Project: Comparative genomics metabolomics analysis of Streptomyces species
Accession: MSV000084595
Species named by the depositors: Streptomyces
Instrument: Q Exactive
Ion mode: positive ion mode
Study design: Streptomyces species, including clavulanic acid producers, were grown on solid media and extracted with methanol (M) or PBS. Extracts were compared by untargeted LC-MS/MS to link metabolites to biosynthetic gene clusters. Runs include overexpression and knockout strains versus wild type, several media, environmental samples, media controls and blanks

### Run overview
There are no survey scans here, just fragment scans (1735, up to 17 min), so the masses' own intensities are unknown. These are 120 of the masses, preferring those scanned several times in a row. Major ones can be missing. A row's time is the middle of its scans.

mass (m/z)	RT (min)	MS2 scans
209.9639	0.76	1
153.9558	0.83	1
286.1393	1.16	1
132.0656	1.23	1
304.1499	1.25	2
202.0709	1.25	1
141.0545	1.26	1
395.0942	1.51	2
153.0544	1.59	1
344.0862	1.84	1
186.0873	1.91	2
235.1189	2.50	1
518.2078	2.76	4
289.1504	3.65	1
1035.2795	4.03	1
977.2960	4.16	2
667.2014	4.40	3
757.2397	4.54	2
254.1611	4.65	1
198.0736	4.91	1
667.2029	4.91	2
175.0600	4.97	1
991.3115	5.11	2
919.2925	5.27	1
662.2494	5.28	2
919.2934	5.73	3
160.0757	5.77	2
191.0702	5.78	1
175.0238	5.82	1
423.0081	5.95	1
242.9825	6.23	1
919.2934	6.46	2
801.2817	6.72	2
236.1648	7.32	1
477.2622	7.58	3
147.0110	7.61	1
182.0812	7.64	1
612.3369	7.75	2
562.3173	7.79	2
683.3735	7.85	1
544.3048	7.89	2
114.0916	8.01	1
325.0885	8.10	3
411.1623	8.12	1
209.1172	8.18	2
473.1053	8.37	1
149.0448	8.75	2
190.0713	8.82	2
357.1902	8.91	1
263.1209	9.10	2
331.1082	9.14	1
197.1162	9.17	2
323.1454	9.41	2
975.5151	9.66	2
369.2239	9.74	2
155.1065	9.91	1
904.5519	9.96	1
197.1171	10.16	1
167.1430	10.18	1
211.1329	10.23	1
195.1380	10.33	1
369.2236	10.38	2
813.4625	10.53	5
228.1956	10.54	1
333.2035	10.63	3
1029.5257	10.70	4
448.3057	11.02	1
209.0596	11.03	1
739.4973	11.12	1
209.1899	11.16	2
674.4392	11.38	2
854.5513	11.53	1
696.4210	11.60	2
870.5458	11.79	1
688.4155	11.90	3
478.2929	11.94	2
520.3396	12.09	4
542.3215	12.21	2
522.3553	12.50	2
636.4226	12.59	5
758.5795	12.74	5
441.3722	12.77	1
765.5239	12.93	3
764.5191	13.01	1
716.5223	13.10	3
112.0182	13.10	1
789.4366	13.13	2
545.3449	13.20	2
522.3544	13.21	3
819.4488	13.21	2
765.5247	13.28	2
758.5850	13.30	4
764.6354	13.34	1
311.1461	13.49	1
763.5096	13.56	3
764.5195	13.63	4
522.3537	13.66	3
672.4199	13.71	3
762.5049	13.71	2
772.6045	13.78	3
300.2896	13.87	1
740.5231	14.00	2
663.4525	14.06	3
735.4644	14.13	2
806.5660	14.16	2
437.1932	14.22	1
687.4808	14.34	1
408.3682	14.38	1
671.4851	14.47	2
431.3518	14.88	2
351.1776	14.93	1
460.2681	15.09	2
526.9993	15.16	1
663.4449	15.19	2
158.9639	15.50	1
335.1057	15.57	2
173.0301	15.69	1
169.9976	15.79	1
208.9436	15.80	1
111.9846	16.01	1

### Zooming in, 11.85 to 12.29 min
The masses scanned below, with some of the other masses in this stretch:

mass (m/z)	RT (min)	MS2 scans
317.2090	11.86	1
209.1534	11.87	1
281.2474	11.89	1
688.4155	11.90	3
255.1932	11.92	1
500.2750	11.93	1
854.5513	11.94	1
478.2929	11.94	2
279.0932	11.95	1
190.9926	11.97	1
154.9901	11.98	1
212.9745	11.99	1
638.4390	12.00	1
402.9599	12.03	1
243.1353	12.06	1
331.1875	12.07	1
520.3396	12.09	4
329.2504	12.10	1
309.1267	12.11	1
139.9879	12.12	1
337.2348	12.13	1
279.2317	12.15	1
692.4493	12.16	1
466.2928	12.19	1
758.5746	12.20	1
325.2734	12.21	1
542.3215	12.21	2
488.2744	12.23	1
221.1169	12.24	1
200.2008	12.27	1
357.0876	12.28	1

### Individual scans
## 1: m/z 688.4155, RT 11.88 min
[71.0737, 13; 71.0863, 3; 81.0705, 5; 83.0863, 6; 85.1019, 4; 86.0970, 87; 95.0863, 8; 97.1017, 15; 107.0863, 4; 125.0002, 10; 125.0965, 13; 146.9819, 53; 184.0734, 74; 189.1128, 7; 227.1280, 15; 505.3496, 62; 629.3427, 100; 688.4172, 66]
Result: Likely the lipid PC 25:1;O2 (C33H64NO10P, [M+Na]+). Estimated probability 0.87.
Assigned peaks: 81.0705 = C6H9+; 83.0863 = C6H11+; 86.0970 = C5H12N+; 95.0863 = C7H11+; 97.1017 = C7H13+; 125.0965 = C8H13O+; 146.9819 = C2H5NaO4P+; 189.1128 = C9H17O4+; 227.1280 = C12H19O4+; 629.3427 = C30H55NaO10P+; 688.4172 = precursor

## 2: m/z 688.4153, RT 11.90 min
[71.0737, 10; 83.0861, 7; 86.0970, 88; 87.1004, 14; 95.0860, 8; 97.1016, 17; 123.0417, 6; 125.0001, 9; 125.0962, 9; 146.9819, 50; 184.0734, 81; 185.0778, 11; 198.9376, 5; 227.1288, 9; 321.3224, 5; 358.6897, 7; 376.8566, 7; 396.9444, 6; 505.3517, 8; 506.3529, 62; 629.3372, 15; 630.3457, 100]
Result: Ion formula C33H64NNaO10P+; adduct and structure open. Estimated probability 0.94. Likely class: Glycerophospholipids.
Assigned peaks: 83.0861 = C6H11+; 86.0970 = C5H12N+; 95.0860 = C7H11+; 97.1016 = C7H13+; 123.0417 = C5H8NaO2+; 125.0962 = C8H13O+; 146.9819 = C2H5NaO4P+; 227.1288 = C12H19O4+; 505.3517 = C28H50NaO6+

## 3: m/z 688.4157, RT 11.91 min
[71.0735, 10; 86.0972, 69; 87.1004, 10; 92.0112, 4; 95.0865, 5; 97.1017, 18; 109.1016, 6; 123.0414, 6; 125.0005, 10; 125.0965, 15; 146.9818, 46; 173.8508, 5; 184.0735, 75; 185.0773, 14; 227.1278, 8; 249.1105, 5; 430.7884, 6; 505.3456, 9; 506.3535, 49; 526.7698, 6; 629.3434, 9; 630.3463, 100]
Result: Ion formula C33H64NNaO10P+; adduct and structure open. Estimated probability 0.94.
Assigned peaks: 86.0972 = C5H12N+; 92.0112 = C3H3NNaO+; 95.0865 = C7H11+; 97.1017 = C7H13+; 109.1016 = C8H13+; 123.0414 = C5H8NaO2+; 125.0965 = C8H13O+; 146.9818 = C2H5NaO4P+; 227.1278 = C12H19O4+; 249.1105 = C12H18NaO4+; 505.3456 = C30H50O4P+; 629.3434 = C30H55NaO10P+

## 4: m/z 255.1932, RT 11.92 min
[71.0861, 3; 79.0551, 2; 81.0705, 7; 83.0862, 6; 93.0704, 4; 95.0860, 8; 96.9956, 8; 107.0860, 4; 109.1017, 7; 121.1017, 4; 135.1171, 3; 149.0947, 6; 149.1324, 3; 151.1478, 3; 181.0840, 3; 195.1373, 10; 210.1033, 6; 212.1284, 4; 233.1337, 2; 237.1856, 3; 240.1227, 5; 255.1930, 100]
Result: Small ions: 71.0861 C5H11+. No formula scored well. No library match.

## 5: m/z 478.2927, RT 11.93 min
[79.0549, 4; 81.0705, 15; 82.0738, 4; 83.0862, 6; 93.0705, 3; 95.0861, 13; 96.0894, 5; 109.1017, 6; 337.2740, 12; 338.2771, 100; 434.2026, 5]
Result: Best ion formula, uncertain: C23H45NO7P+.

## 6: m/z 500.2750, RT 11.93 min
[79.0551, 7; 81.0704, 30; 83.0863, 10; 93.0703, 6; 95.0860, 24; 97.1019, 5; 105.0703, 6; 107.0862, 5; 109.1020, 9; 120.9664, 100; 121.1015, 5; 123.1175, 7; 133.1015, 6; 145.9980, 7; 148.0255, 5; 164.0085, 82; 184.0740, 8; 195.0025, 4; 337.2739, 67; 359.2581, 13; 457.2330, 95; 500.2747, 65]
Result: Ion formula C23H44NNaO7P+; adduct and structure open. Estimated probability 1.00.
Assigned peaks: 79.0551 = C6H7+; 81.0704 = C6H9+; 83.0863 = C6H11+; 93.0703 = C7H9+; 95.0860 = C7H11+; 97.1019 = C7H13+; 105.0703 = C8H9+; 107.0862 = C8H11+; 109.1020 = C8H13+; 121.1015 = C9H13+; 123.1175 = C9H15+; 133.1015 = C10H13+; 145.9980 = C2H6NNaO3P+; 164.0085 = C2H8NNaO4P+; 337.2739 = C21H37O3+; 457.2330 = C21H39NaO7P+; 500.2747 = precursor

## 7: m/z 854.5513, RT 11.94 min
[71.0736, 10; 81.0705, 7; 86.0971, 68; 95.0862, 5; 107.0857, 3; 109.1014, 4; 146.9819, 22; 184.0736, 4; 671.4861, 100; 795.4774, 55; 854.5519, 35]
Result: Tentatively CCCCCCC=CCCCCCCCC(=O)OCC(COP(=O)([O-])OCC[N+](C)(C)C)OC(=O)CCCCCCC1C(O)CC(O)C1C=CC(O)CCCCC or a related isomer (C44H82NO11P, [M+Na]+). Estimated probability 0.51.
Assigned peaks: 81.0705 = C6H9+; 86.0971 = C5H12N+; 95.0862 = C7H11+; 109.1014 = C8H13+; 146.9819 = C2H5NaO4P+; 854.5519 = precursor

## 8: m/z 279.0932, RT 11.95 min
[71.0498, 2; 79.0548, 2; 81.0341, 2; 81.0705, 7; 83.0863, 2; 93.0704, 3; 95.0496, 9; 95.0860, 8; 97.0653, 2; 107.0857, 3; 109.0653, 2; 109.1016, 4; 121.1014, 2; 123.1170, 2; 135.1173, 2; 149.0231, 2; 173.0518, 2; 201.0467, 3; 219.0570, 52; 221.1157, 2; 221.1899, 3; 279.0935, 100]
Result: Ion formula C18H16OP+; adduct and structure open.

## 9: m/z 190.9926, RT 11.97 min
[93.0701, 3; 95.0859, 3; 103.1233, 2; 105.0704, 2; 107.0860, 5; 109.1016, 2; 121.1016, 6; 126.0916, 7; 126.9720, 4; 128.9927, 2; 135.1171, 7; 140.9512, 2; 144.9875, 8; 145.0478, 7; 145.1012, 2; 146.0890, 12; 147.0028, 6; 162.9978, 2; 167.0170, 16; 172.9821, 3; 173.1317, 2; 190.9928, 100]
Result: Precursor loses H2O to 172.9821, CO to 162.9978, CO2 to 147.0028, CH2O2 to 144.9875. No formula scored well. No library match.

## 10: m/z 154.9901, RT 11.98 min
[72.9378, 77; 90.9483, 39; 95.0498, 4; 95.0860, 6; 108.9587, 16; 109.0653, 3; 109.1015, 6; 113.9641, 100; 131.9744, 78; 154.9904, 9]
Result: Likely inorganic or metal-containing ion. Estimated probability 0.80.

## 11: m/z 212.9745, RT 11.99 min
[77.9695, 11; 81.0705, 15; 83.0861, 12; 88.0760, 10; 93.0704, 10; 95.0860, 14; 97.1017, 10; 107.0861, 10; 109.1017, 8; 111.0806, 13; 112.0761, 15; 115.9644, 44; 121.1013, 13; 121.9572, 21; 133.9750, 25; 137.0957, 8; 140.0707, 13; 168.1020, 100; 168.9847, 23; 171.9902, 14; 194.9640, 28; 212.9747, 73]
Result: Precursor loses H2O to 194.9640, CO2 to 168.9847. No formula scored well. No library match.

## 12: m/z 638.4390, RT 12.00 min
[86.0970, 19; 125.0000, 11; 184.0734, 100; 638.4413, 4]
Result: Ion formula C32H65NO9P+; adduct and structure open. Estimated probability 0.98.
Assigned peaks: 86.0970 = C5H12N+; 125.0000 = C2H6O4P+; 184.0734 = C5H15NO4P+; 638.4413 = precursor

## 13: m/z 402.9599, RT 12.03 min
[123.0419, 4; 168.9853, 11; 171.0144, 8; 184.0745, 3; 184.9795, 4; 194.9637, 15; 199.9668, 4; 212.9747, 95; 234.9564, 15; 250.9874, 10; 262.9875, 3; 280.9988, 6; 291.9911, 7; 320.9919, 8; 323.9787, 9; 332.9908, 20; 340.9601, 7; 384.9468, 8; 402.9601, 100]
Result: Likely inorganic or metal-containing ion. Estimated probability 0.80.

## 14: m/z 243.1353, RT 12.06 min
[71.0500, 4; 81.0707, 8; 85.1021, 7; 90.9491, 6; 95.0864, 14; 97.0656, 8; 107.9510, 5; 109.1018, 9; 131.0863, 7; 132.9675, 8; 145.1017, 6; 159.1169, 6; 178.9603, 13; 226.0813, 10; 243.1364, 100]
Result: Ion formula C14H20NaO2+; adduct and structure open. Another ion of the same compound would help confirm this. Estimated probability 0.95.
Assigned peaks: 71.0500 = C4H7O+; 81.0707 = C6H9+; 85.1021 = C6H13+; 95.0864 = C7H11+; 97.0656 = C6H9O+; 109.1018 = C8H13+; 131.0863 = C10H11+; 145.1017 = C11H13+; 159.1169 = C12H15+; 243.1364 = precursor

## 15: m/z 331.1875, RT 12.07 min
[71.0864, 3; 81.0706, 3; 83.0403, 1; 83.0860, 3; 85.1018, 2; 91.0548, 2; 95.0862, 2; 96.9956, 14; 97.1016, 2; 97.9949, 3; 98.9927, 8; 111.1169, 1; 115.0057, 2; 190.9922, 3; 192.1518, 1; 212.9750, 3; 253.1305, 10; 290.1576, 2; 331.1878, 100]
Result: Ion formula C18H28NaO4+; adduct and structure open. Another ion of the same compound would help confirm this.

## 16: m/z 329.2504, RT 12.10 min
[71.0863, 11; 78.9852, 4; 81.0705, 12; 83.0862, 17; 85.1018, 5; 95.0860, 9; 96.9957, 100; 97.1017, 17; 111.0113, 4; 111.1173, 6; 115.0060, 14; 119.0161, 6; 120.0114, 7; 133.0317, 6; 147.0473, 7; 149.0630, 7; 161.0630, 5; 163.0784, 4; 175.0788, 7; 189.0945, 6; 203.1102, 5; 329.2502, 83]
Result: Small ions: 111.1173 C8H15+, 97.1017 C7H13+, 95.0860 C7H11+, 83.0862 C6H11+, 81.0705 C6H9+. No formula scored well. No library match.

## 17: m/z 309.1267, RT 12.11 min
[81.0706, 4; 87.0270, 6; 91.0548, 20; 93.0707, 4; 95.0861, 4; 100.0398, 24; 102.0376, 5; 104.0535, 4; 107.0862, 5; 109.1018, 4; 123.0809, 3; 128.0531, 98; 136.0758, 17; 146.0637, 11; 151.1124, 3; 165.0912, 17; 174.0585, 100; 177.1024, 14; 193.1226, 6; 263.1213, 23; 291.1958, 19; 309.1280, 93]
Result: Likely benzylpenilloic acid, CC1(C)SC(CNC(=O)Cc2ccccc2)NC1C(=O)O (C15H20N2O3S, [M+H]+). Estimated probability 0.76.
Ranked candidates for C15H20N2O3S [M+H]+: benzylpenilloic acid, CC1(C)SC(CNC(=O)Cc2ccccc2)NC1C(=O)O: 76%; other: 24%
Assigned peaks: 87.0270 = C4H7S+; 91.0548 = C7H7+ benzyl/tropylium; 95.0861 = C7H11+; 100.0398 = C4H6NO2+; 102.0376 = C4H8NS+; 107.0862 = C8H11+; 109.1018 = C8H13+; 128.0531 = C6H10NS+; 136.0758 = C8H10NO+; 146.0637 = C6H12NOS+; 165.0912 = C10H13O2+; 174.0585 = C7H12NO2S+; 177.1024 = C10H13N2O+; 193.1226 = C12H17O2+; 263.1213 = C14H19N2OS+; 309.1280 = precursor

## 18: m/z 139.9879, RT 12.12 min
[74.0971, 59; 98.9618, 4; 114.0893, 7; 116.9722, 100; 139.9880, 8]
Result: Likely inorganic or metal-containing ion. Estimated probability 0.80.

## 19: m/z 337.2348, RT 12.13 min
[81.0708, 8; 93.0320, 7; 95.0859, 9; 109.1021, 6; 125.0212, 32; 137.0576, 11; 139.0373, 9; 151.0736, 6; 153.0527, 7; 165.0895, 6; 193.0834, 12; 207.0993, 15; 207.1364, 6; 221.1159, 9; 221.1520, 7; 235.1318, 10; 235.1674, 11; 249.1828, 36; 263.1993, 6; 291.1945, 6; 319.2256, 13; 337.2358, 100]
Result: Best ion formula, uncertain: C18H34NaO4+. Another ion of the same compound would help confirm this. Estimated probability 0.62.
Assigned peaks: 81.0708 = C6H9+; 93.0320 = C4H6NaO+; 95.0859 = C7H11+; 109.1021 = C8H13+; 125.0212 = C4H6NaO3+; 137.0576 = C6H10NaO2+; 139.0373 = C5H8NaO3+; 151.0736 = C7H12NaO2+; 153.0527 = C6H10NaO3+; 165.0895 = C8H14NaO2+; 193.0834 = C9H14NaO3+; 207.0993 = C10H16NaO3+; 207.1364 = C11H20NaO2+; 221.1159 = C11H18NaO3+; 221.1520 = C12H22NaO2+; 235.1318 = C12H20NaO3+; 235.1674 = C13H24NaO2+; 249.1828 = C14H26NaO2+; 263.1993 = C15H28NaO2+; 291.1945 = C16H28NaO3+; 319.2256 = C18H32NaO3+; 337.2358 = precursor

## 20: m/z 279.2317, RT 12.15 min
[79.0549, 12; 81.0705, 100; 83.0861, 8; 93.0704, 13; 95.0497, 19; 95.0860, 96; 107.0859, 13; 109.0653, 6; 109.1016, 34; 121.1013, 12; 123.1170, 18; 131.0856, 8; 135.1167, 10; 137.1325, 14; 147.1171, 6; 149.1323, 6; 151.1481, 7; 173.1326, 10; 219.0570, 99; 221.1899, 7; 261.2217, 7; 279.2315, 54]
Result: Ion formula C18H31O2+; adduct and structure open. Estimated probability 1.00.
Assigned peaks: 79.0549 = C6H7+; 81.0705 = C6H9+; 83.0861 = C6H11+; 93.0704 = C7H9+; 95.0497 = C6H7O+; 95.0860 = C7H11+; 107.0859 = C8H11+; 109.0653 = C7H9O+; 109.1016 = C8H13+; 121.1013 = C9H13+; 123.1170 = C9H15+; 131.0856 = C10H11+; 135.1167 = C10H15+; 137.1325 = C10H17+; 147.1171 = C11H15+; 149.1323 = C11H17+; 151.1481 = C11H19+; 221.1899 = C15H25O+; 261.2217 = C18H29O+; 279.2315 = precursor

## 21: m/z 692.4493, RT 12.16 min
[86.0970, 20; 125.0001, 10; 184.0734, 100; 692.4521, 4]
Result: Best ion formula, uncertain: C35H67NO10P+.
Assigned peaks: 86.0970 = C5H12N+; 125.0001 = C2H6O4P+; 184.0734 = C5H15NO4P+; 692.4521 = precursor

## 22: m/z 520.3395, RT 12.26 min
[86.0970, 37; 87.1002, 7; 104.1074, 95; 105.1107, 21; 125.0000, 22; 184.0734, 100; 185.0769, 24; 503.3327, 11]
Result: LPC 18:2, C26H50NO7P, [M+H]+; lysophosphatidylcholine by its class-specific fragments.
Assigned peaks: 86.0970 = C5H12N+; 104.1074 = C5H14NO+; 125.0000 = C2H6O4P+; 184.0734 = C5H15NO4P+

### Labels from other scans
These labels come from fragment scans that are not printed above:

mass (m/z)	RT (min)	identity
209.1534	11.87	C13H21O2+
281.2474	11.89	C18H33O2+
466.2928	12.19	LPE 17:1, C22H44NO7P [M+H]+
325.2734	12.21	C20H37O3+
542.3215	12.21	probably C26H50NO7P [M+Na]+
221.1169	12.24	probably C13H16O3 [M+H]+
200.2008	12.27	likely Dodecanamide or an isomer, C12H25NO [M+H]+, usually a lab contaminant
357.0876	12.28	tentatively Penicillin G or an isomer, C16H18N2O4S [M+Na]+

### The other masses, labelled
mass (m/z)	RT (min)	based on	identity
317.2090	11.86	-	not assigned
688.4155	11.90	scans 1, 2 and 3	likely PC 25:1;O2, C33H64NO10P [M+Na]+
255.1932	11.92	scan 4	not assigned
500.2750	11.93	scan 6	C23H44NNaO7P+
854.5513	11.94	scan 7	tentatively CCCCCCC=CCCCCCCCC(=O)OCC(COP(=O)([O-])OCC[N+](C)(C)C)OC(=O)CCCCCCC1C(O)CC(O)C1C=CC(O)CCCCC or an isomer, C44H82NO11P [M+Na]+
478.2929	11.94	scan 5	tentatively C23H45NO7P+
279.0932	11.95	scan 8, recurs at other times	probably C18H16OP+ (perhaps background, or a peak's tail)
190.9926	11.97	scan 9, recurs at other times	not assigned (perhaps background, or a peak's tail)
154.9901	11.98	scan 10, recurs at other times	probably an inorganic or metal-containing ion (perhaps background, or a peak's tail)
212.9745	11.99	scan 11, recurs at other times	not assigned (perhaps background, or a peak's tail)
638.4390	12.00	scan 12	C32H65NO9P+
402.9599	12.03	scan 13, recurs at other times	probably an inorganic or metal-containing ion (perhaps background, or a peak's tail)
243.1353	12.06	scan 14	probably C14H20NaO2+
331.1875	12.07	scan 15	probably C18H28NaO4+
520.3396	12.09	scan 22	LPC 18:2, C26H50NO7P [M+H]+
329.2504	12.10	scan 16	not assigned
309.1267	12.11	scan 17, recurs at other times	likely benzylpenilloic acid, C15H20N2O3S [M+H]+ (perhaps background, or a peak's tail)
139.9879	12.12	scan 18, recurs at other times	probably an inorganic or metal-containing ion (perhaps background, or a peak's tail)
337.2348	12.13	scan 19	tentatively C18H34NaO4+
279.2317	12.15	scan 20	C18H31O2+
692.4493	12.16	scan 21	tentatively C35H67NO10P+
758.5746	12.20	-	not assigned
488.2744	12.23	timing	probably [M+Na]+ of the molecule that gives 466.2928 (LPE 17:1)

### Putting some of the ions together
- At 12.19 min, 2 masses probably come from one molecule, LPE 17:1 (C22H44NO7P): 466.2928 [M+H]+ and 488.2744 [M+Na]+.